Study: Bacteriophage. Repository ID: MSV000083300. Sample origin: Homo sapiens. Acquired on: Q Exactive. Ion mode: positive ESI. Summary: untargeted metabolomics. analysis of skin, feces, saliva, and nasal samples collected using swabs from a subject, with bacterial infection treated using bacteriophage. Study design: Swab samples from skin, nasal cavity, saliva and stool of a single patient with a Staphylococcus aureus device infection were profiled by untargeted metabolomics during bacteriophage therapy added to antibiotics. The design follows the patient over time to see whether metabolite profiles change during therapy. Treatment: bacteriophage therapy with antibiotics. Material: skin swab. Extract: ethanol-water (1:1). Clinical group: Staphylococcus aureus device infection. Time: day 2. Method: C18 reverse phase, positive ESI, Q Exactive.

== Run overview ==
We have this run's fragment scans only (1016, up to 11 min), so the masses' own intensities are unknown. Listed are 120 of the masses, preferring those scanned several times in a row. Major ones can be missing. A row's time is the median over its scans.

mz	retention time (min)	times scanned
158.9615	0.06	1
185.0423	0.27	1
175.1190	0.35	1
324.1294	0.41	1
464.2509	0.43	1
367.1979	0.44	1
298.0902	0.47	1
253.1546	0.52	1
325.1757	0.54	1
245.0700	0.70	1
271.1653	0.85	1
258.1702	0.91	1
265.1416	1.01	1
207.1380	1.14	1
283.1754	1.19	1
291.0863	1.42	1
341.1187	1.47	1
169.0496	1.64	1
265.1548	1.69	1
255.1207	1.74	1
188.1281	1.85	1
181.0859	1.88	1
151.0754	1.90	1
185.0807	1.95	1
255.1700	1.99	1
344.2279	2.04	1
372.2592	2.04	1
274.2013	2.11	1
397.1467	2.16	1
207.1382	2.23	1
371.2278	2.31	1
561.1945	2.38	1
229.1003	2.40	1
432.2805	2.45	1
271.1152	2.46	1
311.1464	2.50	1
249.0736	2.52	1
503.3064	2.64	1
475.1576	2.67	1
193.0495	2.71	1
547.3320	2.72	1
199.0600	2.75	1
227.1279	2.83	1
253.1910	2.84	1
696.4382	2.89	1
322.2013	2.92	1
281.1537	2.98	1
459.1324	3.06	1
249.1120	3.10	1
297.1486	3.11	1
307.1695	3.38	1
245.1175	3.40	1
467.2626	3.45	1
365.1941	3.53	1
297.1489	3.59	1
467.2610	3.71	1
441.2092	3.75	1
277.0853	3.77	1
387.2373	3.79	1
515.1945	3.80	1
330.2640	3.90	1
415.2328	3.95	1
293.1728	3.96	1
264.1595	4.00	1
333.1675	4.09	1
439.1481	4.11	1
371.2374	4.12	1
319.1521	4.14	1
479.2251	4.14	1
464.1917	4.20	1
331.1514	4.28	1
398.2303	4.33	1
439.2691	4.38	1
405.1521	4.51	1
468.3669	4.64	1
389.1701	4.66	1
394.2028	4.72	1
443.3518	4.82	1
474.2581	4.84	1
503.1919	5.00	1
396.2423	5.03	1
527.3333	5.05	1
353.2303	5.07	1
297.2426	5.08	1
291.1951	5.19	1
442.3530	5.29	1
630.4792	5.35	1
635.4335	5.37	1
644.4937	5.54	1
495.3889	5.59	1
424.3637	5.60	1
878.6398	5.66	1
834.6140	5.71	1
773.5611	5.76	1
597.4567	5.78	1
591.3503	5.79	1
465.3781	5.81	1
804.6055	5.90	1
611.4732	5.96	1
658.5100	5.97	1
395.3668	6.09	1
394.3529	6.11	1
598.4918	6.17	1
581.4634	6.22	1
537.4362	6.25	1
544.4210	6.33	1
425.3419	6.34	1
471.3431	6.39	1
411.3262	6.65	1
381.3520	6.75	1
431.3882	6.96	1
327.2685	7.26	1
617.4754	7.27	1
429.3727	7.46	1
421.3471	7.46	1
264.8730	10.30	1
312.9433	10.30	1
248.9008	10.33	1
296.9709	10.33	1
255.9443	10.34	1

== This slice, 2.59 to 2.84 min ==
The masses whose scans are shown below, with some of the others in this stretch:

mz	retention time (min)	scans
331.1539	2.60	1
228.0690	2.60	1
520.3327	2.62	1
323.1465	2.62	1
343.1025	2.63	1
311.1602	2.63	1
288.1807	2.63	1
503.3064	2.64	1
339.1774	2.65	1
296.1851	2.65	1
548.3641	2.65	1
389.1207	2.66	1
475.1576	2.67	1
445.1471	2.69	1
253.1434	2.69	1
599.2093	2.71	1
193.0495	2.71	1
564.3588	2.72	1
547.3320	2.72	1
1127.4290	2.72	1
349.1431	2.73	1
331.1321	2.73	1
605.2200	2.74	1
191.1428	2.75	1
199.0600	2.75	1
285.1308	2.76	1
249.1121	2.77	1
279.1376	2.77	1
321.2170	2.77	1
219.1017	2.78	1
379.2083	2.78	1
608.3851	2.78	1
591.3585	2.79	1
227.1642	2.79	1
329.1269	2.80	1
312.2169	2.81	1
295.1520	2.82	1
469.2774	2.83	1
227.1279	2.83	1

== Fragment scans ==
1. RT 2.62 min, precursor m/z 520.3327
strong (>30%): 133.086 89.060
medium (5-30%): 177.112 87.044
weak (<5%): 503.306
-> undecaethylene glycol, C22H46O12, [M+NH4]+, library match (level 2). SMILES OCCOCCOCCOCCOCCOCCOCCOCCOCCOCCOCCO. Belongs to Organooxygen compounds.
Peak formulas, by exact mass: m/z 503.306 C22H47O12+; m/z 177.112 C8H17O4+; m/z 133.086 C6H13O3+; m/z 89.060 C4H9O2+; m/z 87.044 C4H7O2+

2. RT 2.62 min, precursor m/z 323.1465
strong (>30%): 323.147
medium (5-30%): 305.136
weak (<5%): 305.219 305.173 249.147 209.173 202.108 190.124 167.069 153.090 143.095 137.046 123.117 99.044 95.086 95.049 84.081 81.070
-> Ion C15H24NaO6+, likely [M+Na]+ of C15H24O6; structure open. This scan alone may not settle the call. Confidence 0.92.
Structure candidates for C15H24O6 [M+Na]+, most likely first: Strobilol C, C=C1COC2(O)CC(C)C3CC(O)C(C)(O)C(O)C3C12O: 7%; CC1(C)CC(=O)C2(OC3C(O)C(C)(O)CCC3C2(C)O)O1 (in silico): 6%; not listed: 87%
Peak formulas, by exact mass: m/z 323.147 precursor; m/z 305.136 C15H22NaO5+; m/z 249.147 C13H22NaO3+; m/z 123.117 C9H15+; m/z 81.070 C6H9+

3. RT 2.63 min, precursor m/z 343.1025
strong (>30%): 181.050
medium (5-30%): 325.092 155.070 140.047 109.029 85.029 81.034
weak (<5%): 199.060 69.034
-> [M+H-H2O]+ of C15H20O10; a weak lead is COc1cc(C(=O)OCC2OC(O)C(O)C(O)C2O)cc(OC)c1O or something close to it. Confidence 0.59. Likely class: Tannins.
Peak formulas, by exact mass: m/z 325.092 C15H17O8+; m/z 199.060 C9H11O5+; m/z 181.050 C9H9O4+; m/z 155.070 C8H11O3+; m/z 109.029 C6H5O2+; m/z 85.029 C4H5O2+; m/z 81.034 C5H5O+; m/z 69.034 C4H5O+

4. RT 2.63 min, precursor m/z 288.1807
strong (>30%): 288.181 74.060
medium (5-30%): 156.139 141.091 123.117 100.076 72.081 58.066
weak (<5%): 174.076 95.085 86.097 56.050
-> Ion C14H26NO5+, likely [M+H]+ of C14H25NO5; structure open. Confidence 0.98.
Structure candidates for C14H25NO5 [M+H]+, most likely first: COC(=O)CCC(=O)OC1CC(C)(C)N(O)C(C)(C)C1: 16%; CC1(C)CC(OC(=O)CCCC(=O)O)CC(C)(C)N1O (in silico): 11%; CC(CC(=O)O)C(=O)OC1CC(C)(C)N(O)C(C)(C)C1: 4%; not listed: 69%
Peak formulas, by exact mass: m/z 288.181 precursor; m/z 174.076 C7H12NO4+; m/z 156.139 C9H18NO+; m/z 141.091 C8H13O2+; m/z 123.117 C9H15+; m/z 100.076 C5H10NO+; m/z 74.060 C3H8NO+; m/z 72.081 C4H10N+; m/z 58.066 C3H8N+; m/z 56.050 C3H6N+

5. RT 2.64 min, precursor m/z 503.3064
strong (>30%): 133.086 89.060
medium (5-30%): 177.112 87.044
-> Appears at about the same time as scan 1, and together they fit one molecule, C22H46O12, as [M+NH4]+ there and [M+H]+ here. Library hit: undecaethylene glycol; C22H46O12; [M+H]+; OCCOCCOCCOCCOCCOCCOCCOCCOCCOCCOCCO. Class: Organic oxygen compounds > Organooxygen compounds.
Peak formulas, by exact mass: m/z 177.112 C8H17O4+; m/z 133.086 C6H13O3+; m/z 89.060 C4H9O2+; m/z 87.044 C4H7O2+

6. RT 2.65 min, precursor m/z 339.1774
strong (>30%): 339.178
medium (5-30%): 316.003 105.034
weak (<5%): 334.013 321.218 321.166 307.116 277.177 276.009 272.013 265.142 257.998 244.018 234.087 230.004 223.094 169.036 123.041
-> Tentative composition C16H28NaO6+. This scan alone may not settle the call.

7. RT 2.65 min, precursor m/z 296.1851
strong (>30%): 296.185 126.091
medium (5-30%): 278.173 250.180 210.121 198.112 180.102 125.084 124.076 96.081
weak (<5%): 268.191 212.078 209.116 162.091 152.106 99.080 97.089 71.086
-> The ion is C16H26NO4+. Confidence 0.99.
Peak formulas, by exact mass: m/z 296.185 precursor; m/z 268.191 C15H26NO3+; m/z 250.180 C15H24NO2+; m/z 198.112 C10H16NO3+; m/z 180.102 C10H14NO2+; m/z 162.091 C10H12NO+; m/z 152.106 C9H14NO+; m/z 126.091 C7H12NO+; m/z 124.076 C7H10NO+; m/z 99.080 C6H11O+; m/z 96.081 C6H10N+; m/z 71.086 C5H11+

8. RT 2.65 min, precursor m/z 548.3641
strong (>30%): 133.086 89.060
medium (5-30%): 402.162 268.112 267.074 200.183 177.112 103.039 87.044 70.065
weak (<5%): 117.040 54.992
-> Ion C24H54NO12+, likely [M+NH4]+ of C24H50O12; structure open. Confidence 0.91. Likely class: Organooxygen compounds.
Structure candidates for C24H50O12 [M+NH4]+, most likely first: CCOCCOCCOCCOCCOCCOCCOCCOCCOCCOCCOCCO (in silico): 13%; not listed: 87%
Peak formulas, by exact mass: m/z 177.112 C8H17O4+; m/z 133.086 C6H13O3+; m/z 103.039 C4H7O3+; m/z 89.060 C4H9O2+; m/z 87.044 C4H7O2+

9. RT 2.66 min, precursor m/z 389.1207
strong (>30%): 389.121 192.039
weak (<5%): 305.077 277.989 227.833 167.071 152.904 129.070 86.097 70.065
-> Ion C18H22NaO8+, likely [M+Na]+ of C18H22O8; structure open. This scan alone may not settle the call. Confidence 0.92.
Structure candidates for C18H22O8 [M+Na]+, most likely first: COc1cc(C(O)C(CO)Oc2c(OC)cc(O)cc2OC)ccc1O: 13%; not listed: 87%
Peak formulas, by exact mass: m/z 389.121 precursor; m/z 192.039 C8H9NaO4+•; m/z 167.071 C9H11O3+

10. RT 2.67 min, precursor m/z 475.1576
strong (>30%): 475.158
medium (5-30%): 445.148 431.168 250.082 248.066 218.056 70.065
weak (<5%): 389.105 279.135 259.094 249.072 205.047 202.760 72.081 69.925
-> Precursor loses CH2O to 445.148, CO2 to 431.168. Low-mass fragments fit 70.065 C4H8N+. No formula scored well. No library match.

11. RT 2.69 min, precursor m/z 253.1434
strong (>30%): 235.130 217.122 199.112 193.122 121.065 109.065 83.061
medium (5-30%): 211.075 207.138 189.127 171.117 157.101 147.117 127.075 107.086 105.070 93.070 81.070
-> The ion is C14H21O4+. Confidence 1.00.
Peak formulas, by exact mass: m/z 217.122 C14H17O2+; m/z 207.138 C13H19O2+; m/z 199.112 C14H15O+; m/z 193.122 C12H17O2+; m/z 189.127 C13H17O+; m/z 171.117 C13H15+; m/z 157.101 C12H13+; m/z 147.117 C11H15+; m/z 127.075 C7H11O2+; m/z 121.065 C8H9O+; m/z 109.065 C7H9O+; m/z 107.086 C8H11+; m/z 105.070 C8H9+; m/z 93.070 C7H9+; m/z 81.070 C6H9+

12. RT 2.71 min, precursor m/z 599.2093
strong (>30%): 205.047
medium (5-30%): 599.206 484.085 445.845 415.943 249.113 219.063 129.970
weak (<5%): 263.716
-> Ion C29H36NaO12+, likely [M+Na]+ of C29H36O12; structure open. Confidence 0.97.
Peak formulas, by exact mass: m/z 599.206 precursor; m/z 249.113 C14H17O4+; m/z 219.063 C10H12NaO4+; m/z 205.047 C9H10NaO4+

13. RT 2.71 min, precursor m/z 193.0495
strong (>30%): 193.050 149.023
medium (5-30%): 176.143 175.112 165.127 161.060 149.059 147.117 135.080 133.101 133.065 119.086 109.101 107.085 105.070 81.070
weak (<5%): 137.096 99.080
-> The ion is C10H9O4+. This scan alone may not settle the call. Confidence 0.96.
Structure candidates, most likely first: 4-[(2-hydroxyethoxy)carbonyl]benzoic acid, O=C(O)c1ccc(C(=O)OCCO)cc1 as [M+H-H2O]+: 12%; 3,4-dihydro-2,5-benzodioxocine-1,6-dione, O=C1OCCOC(=O)c2ccccc21 as [M+H]+: 8%; 3,6-dioxabicyclo[6.3.1]dodeca-1(12),8,10-triene-2,7-dione, O=C1OCCOC(=O)c2cccc1c2 as [M+H]+: 6%; 3,6-dioxabicyclo[6.2.2]dodeca-1(10),8,11-triene-2,7-dione, O=C1OCCOC(=O)c2ccc1cc2 as [M+H]+: 4%; not listed: 70%
Peak formulas, by exact mass: m/z 193.050 precursor; m/z 149.059 C9H9O2+; m/z 149.023 C8H5O3+; m/z 105.070 C8H9+

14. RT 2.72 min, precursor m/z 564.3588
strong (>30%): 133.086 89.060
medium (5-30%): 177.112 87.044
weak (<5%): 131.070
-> dodecaethylene glycol, C24H50O13, [M+NH4]+, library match (level 2). SMILES OCCOCCOCCOCCOCCOCCOCCOCCOCCOCCOCCOCCO Stereochemistry is not determined. Compound class: Organic oxygen compounds > Organooxygen compounds.
Peak formulas, by exact mass: m/z 177.112 C8H17O4+; m/z 133.086 C6H13O3+; m/z 131.070 C6H11O3+; m/z 89.060 C4H9O2+; m/z 87.044 C4H7O2+

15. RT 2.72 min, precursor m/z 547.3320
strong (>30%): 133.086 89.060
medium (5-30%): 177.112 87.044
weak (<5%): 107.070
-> Comes out with scan 14, and together they fit one molecule, C24H50O13, as [M+NH4]+ there and [M+H]+ here. Tentatively dodecaethylene glycol, OCCOCCOCCOCCOCCOCCOCCOCCOCCOCCOCCOCCO (C24H50O13, [M+H]+). Confidence 0.60. Likely class: Organooxygen compounds.
Structure candidates for C24H50O13 [M+H]+, most likely first: dodecaethylene glycol, OCCOCCOCCOCCOCCOCCOCCOCCOCCOCCOCCOCCO: 60%; not listed: 40%
Peak formulas, by exact mass: m/z 177.112 C8H17O4+; m/z 133.086 C6H13O3+; m/z 89.060 C4H9O2+; m/z 87.044 C4H7O2+

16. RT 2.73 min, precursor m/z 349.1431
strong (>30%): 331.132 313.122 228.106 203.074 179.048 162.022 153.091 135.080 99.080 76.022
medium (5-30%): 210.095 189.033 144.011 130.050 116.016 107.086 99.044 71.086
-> Ion C14H25N2O6S+, likely [M+H]+ of C14H24N2O6S; structure open. Confidence 0.90. Likely class: Carboxylic acids and derivatives.
Structure candidates for C14H24N2O6S [M+H]+, most likely first: CCCCCC(=O)C(CC(=O)O)SCC(N)C(=O)NCC(=O)O (in silico): 10%; not listed: 90%
Peak formulas, by exact mass: m/z 331.132 C14H23N2O5S+; m/z 313.122 C14H21N2O4S+; m/z 228.106 C11H18NO2S+; m/z 210.095 C11H16NOS+; m/z 203.074 C9H15O3S+; m/z 162.022 C5H8NO3S+; m/z 153.091 C9H13O2+; m/z 144.011 C5H6NO2S+; m/z 135.080 C9H11O+; m/z 130.050 C5H8NO3+; m/z 116.016 C4H6NOS+; m/z 107.086 C8H11+; m/z 99.080 C6H11O+; m/z 99.044 C5H7O2+; m/z 76.022 C2H6NS+; m/z 71.086 C5H11+

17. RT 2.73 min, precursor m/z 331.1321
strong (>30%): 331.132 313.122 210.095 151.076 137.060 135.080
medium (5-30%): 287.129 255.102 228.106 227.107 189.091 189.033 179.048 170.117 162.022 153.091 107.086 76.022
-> Elutes with scan 16, and the two masses fit one molecule, C14H24N2O6S, as [M+H]+ there and [M+H-H2O]+ here. So this ion is probably C14H23N2O5S+.
Peak formulas, by exact mass: m/z 331.132 precursor; m/z 313.122 C14H21N2O4S+; m/z 255.102 C8H19N2O5S+; m/z 228.106 C11H18NO2S+; m/z 227.107 C7H19N2O4S+; m/z 210.095 C11H16NOS+; m/z 189.091 C12H13O2+; m/z 189.033 C6H9N2O3S+; m/z 170.117 C9H16NO2+; m/z 162.022 C5H8NO3S+; m/z 153.091 C9H13O2+; m/z 151.076 C9H11O2+; m/z 137.060 C8H9O2+; m/z 135.080 C9H11O+; m/z 107.086 C8H11+; m/z 76.022 C2H6NS+

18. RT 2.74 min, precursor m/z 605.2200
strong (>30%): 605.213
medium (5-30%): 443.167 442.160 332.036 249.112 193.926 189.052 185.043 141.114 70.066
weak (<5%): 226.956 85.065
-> Precursor loses C6H10O5 to 443.167. Low-mass fragments fit 141.114 C6H13N4+, 85.065 C5H9O+, 70.066 C4H8N+. No formula scored well. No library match.

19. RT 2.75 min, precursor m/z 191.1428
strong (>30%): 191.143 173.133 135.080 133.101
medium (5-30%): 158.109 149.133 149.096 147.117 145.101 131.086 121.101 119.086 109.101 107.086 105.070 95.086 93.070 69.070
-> Level 3: related to the [M+H]+ ion of b-Caryophyllene oxide, C=C1CCC2OC2(C)CCC2C1CC2(C)C, with -C2H6 (-30.0470 Da). (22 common, 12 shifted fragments) Ion C13H19O+, neutral C13H18O. The scaffold is a hypothesis.
Peak formulas, by exact mass: m/z 191.143 precursor; m/z 173.133 C13H17+; m/z 149.133 C11H17+; m/z 149.096 C10H13O+; m/z 147.117 C11H15+; m/z 145.101 C11H13+; m/z 135.080 C9H11O+; m/z 133.101 C10H13+; m/z 131.086 C10H11+; m/z 121.101 C9H13+; m/z 119.086 C9H11+; m/z 109.101 C8H13+; m/z 107.086 C8H11+; m/z 105.070 C8H9+; m/z 95.086 C7H11+; m/z 93.070 C7H9+; m/z 69.070 C5H9+

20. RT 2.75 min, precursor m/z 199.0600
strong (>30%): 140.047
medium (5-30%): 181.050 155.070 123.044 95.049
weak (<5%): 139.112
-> [M+H]+ of Syringic acid (C9H10O5); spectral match. COc1cc(C(=O)O)cc(OC)c1O Regioisomers cannot be ruled out by MS2. Compound class: Benzenoids > Benzene and substituted derivatives.
Peak formulas, by exact mass: m/z 181.050 C9H9O4+; m/z 155.070 C8H11O3+; m/z 140.047 C7H8O3+•; m/z 123.044 C7H7O2+; m/z 95.049 C6H7O+

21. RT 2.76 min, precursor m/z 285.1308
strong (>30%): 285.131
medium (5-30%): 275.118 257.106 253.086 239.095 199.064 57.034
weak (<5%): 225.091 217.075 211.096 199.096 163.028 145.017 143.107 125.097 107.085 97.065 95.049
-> Low-mass fragments fit 143.107 C8H15O2+, 125.097 C8H13O+, 107.085 C8H11+, 97.065 C6H9O+, 95.049 C6H7O+, 57.034 C3H5O+. No formula scored well. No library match.

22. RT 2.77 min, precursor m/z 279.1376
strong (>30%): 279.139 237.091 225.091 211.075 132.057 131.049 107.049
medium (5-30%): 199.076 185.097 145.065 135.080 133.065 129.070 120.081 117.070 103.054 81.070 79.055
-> Precursor loses C3H6 to 237.091, C5H8 to 211.075. Ranked ion formulas (unconfirmed): C19H19O2+ 0.87; C11H23N2O4S+ 0.13. Under C19H19O2+: fragment formulas: 237.091 C16H13O2+, 225.091 C15H13O2+, 211.075 C14H11O2+, 199.076 C13H11O2+, 185.097 C13H13O+, 145.065 C10H9O+, 135.080 C9H11O+, 133.065 C9H9O+, 131.049 C9H7O+, 129.070 C10H9+, 117.070 C9H9+, 107.049 C7H7O+, 103.054 C8H7+, 81.070 C6H9+, 79.055 C6H7+. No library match.

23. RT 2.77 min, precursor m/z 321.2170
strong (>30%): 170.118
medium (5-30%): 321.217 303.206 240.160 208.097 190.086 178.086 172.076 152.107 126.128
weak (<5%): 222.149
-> Tentative composition C18H29N2O3+. Confidence 0.51.
Peak formulas, by exact mass: m/z 321.217 precursor; m/z 303.206 C18H27N2O2+; m/z 240.160 C13H22NO3+; m/z 222.149 C13H20NO2+; m/z 208.097 C11H14NO3+; m/z 190.086 C11H12NO2+; m/z 178.086 C10H12NO2+; m/z 172.076 C11H10NO+; m/z 170.118 C9H16NO2+; m/z 152.107 C9H14NO+; m/z 126.128 C8H16N+

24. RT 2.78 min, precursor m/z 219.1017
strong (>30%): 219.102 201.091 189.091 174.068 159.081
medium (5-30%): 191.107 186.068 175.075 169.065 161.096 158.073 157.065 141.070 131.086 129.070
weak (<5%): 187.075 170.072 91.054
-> The ion is C13H15O3+. Confidence 1.00.
Peak formulas, by exact mass: m/z 219.102 precursor; m/z 201.091 C13H13O2+; m/z 191.107 C12H15O2+; m/z 189.091 C12H13O2+; m/z 187.075 C12H11O2+; m/z 186.068 C12H10O2+•; m/z 175.075 C11H11O2+; m/z 174.068 C11H10O2+•; m/z 169.065 C12H9O+; m/z 161.096 C11H13O+; m/z 159.081 C11H11O+; m/z 157.065 C11H9O+; m/z 141.070 C11H9+; m/z 131.086 C10H11+; m/z 129.070 C10H9+

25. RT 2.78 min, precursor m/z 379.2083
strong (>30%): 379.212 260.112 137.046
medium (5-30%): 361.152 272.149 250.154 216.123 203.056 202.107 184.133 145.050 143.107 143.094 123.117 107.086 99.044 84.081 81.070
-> Low-mass fragments fit 145.050 C6H9O4+, 143.107 C8H15O2+, 137.046 C5H5N4O+, 123.117 C9H15+, 107.086 C8H11+, 99.044 C5H7O2+, 84.081 C5H10N+, 81.070 C6H9+. No formula scored well. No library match.

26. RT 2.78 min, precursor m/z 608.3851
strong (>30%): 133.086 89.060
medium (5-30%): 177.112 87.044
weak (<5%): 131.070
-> Formula C26H54O14, ion [M+NH4]+. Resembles HO-PEG13-OH (OCCOCCOCCOCCOCCOCCOCCOCCOCCOCCOCCOCCOCCO) but not peak for peak; possibly an isomer.
Peak formulas, by exact mass: m/z 177.112 C8H17O4+; m/z 133.086 C6H13O3+; m/z 89.060 C4H9O2+; m/z 87.044 C4H7O2+

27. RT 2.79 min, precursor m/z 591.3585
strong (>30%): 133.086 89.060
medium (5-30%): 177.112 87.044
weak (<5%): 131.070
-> Appears at about the same time as scan 26, and the two masses fit one molecule, C26H54O14, as [M+NH4]+ there and [M+H]+ here. Neutral formula C26H54O14 ([M+H]+); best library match HO-PEG13-OH, SMILES OCCOCCOCCOCCOCCOCCOCCOCCOCCOCCOCCOCCOCCO.
Peak formulas, by exact mass: m/z 177.112 C8H17O4+; m/z 133.086 C6H13O3+; m/z 131.070 C6H11O3+; m/z 89.060 C4H9O2+; m/z 87.044 C4H7O2+

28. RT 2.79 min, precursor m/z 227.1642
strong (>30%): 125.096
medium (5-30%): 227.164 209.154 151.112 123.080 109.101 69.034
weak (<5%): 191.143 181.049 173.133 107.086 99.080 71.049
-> Ion C13H23O3+, likely [M+H]+ of C13H22O3; structure open. Confidence 0.79.
Peak formulas, by exact mass: m/z 227.164 precursor; m/z 209.154 C13H21O2+; m/z 191.143 C13H19O+; m/z 151.112 C10H15O+; m/z 125.096 C8H13O+; m/z 123.080 C8H11O+; m/z 109.101 C8H13+; m/z 99.080 C6H11O+; m/z 71.049 C4H7O+; m/z 69.034 C4H5O+

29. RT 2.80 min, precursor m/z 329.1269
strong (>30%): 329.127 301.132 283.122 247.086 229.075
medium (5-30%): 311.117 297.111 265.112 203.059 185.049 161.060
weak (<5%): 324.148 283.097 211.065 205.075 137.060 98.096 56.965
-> Reads as metal adduct ion. Confidence 0.79.

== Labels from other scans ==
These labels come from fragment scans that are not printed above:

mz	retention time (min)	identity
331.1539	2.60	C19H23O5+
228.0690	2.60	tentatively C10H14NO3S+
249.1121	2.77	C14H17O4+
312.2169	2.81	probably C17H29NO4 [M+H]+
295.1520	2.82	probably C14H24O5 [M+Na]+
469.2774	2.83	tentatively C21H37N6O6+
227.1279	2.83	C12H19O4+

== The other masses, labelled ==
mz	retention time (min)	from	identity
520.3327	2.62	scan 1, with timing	probably [M+NH4]+ of the molecule that gives 503.3064 (putatively undecaethylene glycol), usually a lab contaminant
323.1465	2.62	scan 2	probably C15H24O6 [M+Na]+
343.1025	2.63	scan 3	tentatively COc1cc(C(=O)OCC2OC(O)C(O)C(O)C2O)cc(OC)c1O or an isomer, C15H20O10 [M+H-H2O]+
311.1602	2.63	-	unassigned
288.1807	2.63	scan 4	probably C14H25NO5 [M+H]+
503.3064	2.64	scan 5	putatively undecaethylene glycol, C22H46O12 [M+H]+, usually a lab contaminant
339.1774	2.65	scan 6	tentatively C16H28NaO6+
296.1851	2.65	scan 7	C16H26NO4+
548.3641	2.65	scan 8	probably C24H50O12 [M+NH4]+, in a PEG-type series, so probably a contaminant
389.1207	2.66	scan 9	probably C18H22O8 [M+Na]+
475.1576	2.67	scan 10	unassigned
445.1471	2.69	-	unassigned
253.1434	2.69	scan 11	C14H21O4+
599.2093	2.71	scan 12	probably C29H36O12 [M+Na]+
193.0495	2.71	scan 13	probably C10H9O4+
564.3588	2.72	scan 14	putatively dodecaethylene glycol, C24H50O13 [M+NH4]+, usually a lab contaminant
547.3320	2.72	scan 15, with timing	probably [M+H]+ of the molecule that gives 564.3588 (putatively dodecaethylene glycol), usually a lab contaminant
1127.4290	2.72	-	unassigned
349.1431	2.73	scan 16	probably C14H24N2O6S [M+H]+
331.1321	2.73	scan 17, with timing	probably [M+H-H2O]+ of the molecule that gives 349.1431 (C14H24N2O6S)
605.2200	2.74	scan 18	unassigned
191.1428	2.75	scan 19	probably C13H18O [M+H]+
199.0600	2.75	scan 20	putatively Syringic acid, C9H10O5 [M+H]+
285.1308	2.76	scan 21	unassigned
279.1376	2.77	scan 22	unassigned
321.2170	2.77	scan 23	tentatively C18H29N2O3+
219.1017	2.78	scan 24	C13H15O3+
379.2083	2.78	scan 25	unassigned
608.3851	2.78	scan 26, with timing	probably [M+NH4]+ of the molecule that gives 591.3585 (putatively HO-PEG13-OH), usually a lab contaminant
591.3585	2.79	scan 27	putatively HO-PEG13-OH, C26H54O14 [M+H]+, usually a lab contaminant
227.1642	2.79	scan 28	probably C13H22O3 [M+H]+
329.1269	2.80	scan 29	probably a metal adduct ion

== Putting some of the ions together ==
- At 2.64 min, 2 masses probably come from one molecule, putatively undecaethylene glycol (C22H46O12), usually a lab contaminant: 503.3064 [M+H]+ and 520.3327 [M+NH4]+.
- At 2.72 min, 2 masses probably come from one molecule, putatively dodecaethylene glycol (C24H50O13), usually a lab contaminant: 564.3588 [M+NH4]+ and 547.3320 [M+H]+.
- At 2.73 min, 2 masses probably come from one molecule, C14H24N2O6S: 349.1431 [M+H]+ and 331.1321 [M+H-H2O]+.
- At 2.79 min, 2 masses probably come from one molecule, putatively HO-PEG13-OH (C26H54O14), usually a lab contaminant: 591.3585 [M+H]+ and 608.3851 [M+NH4]+.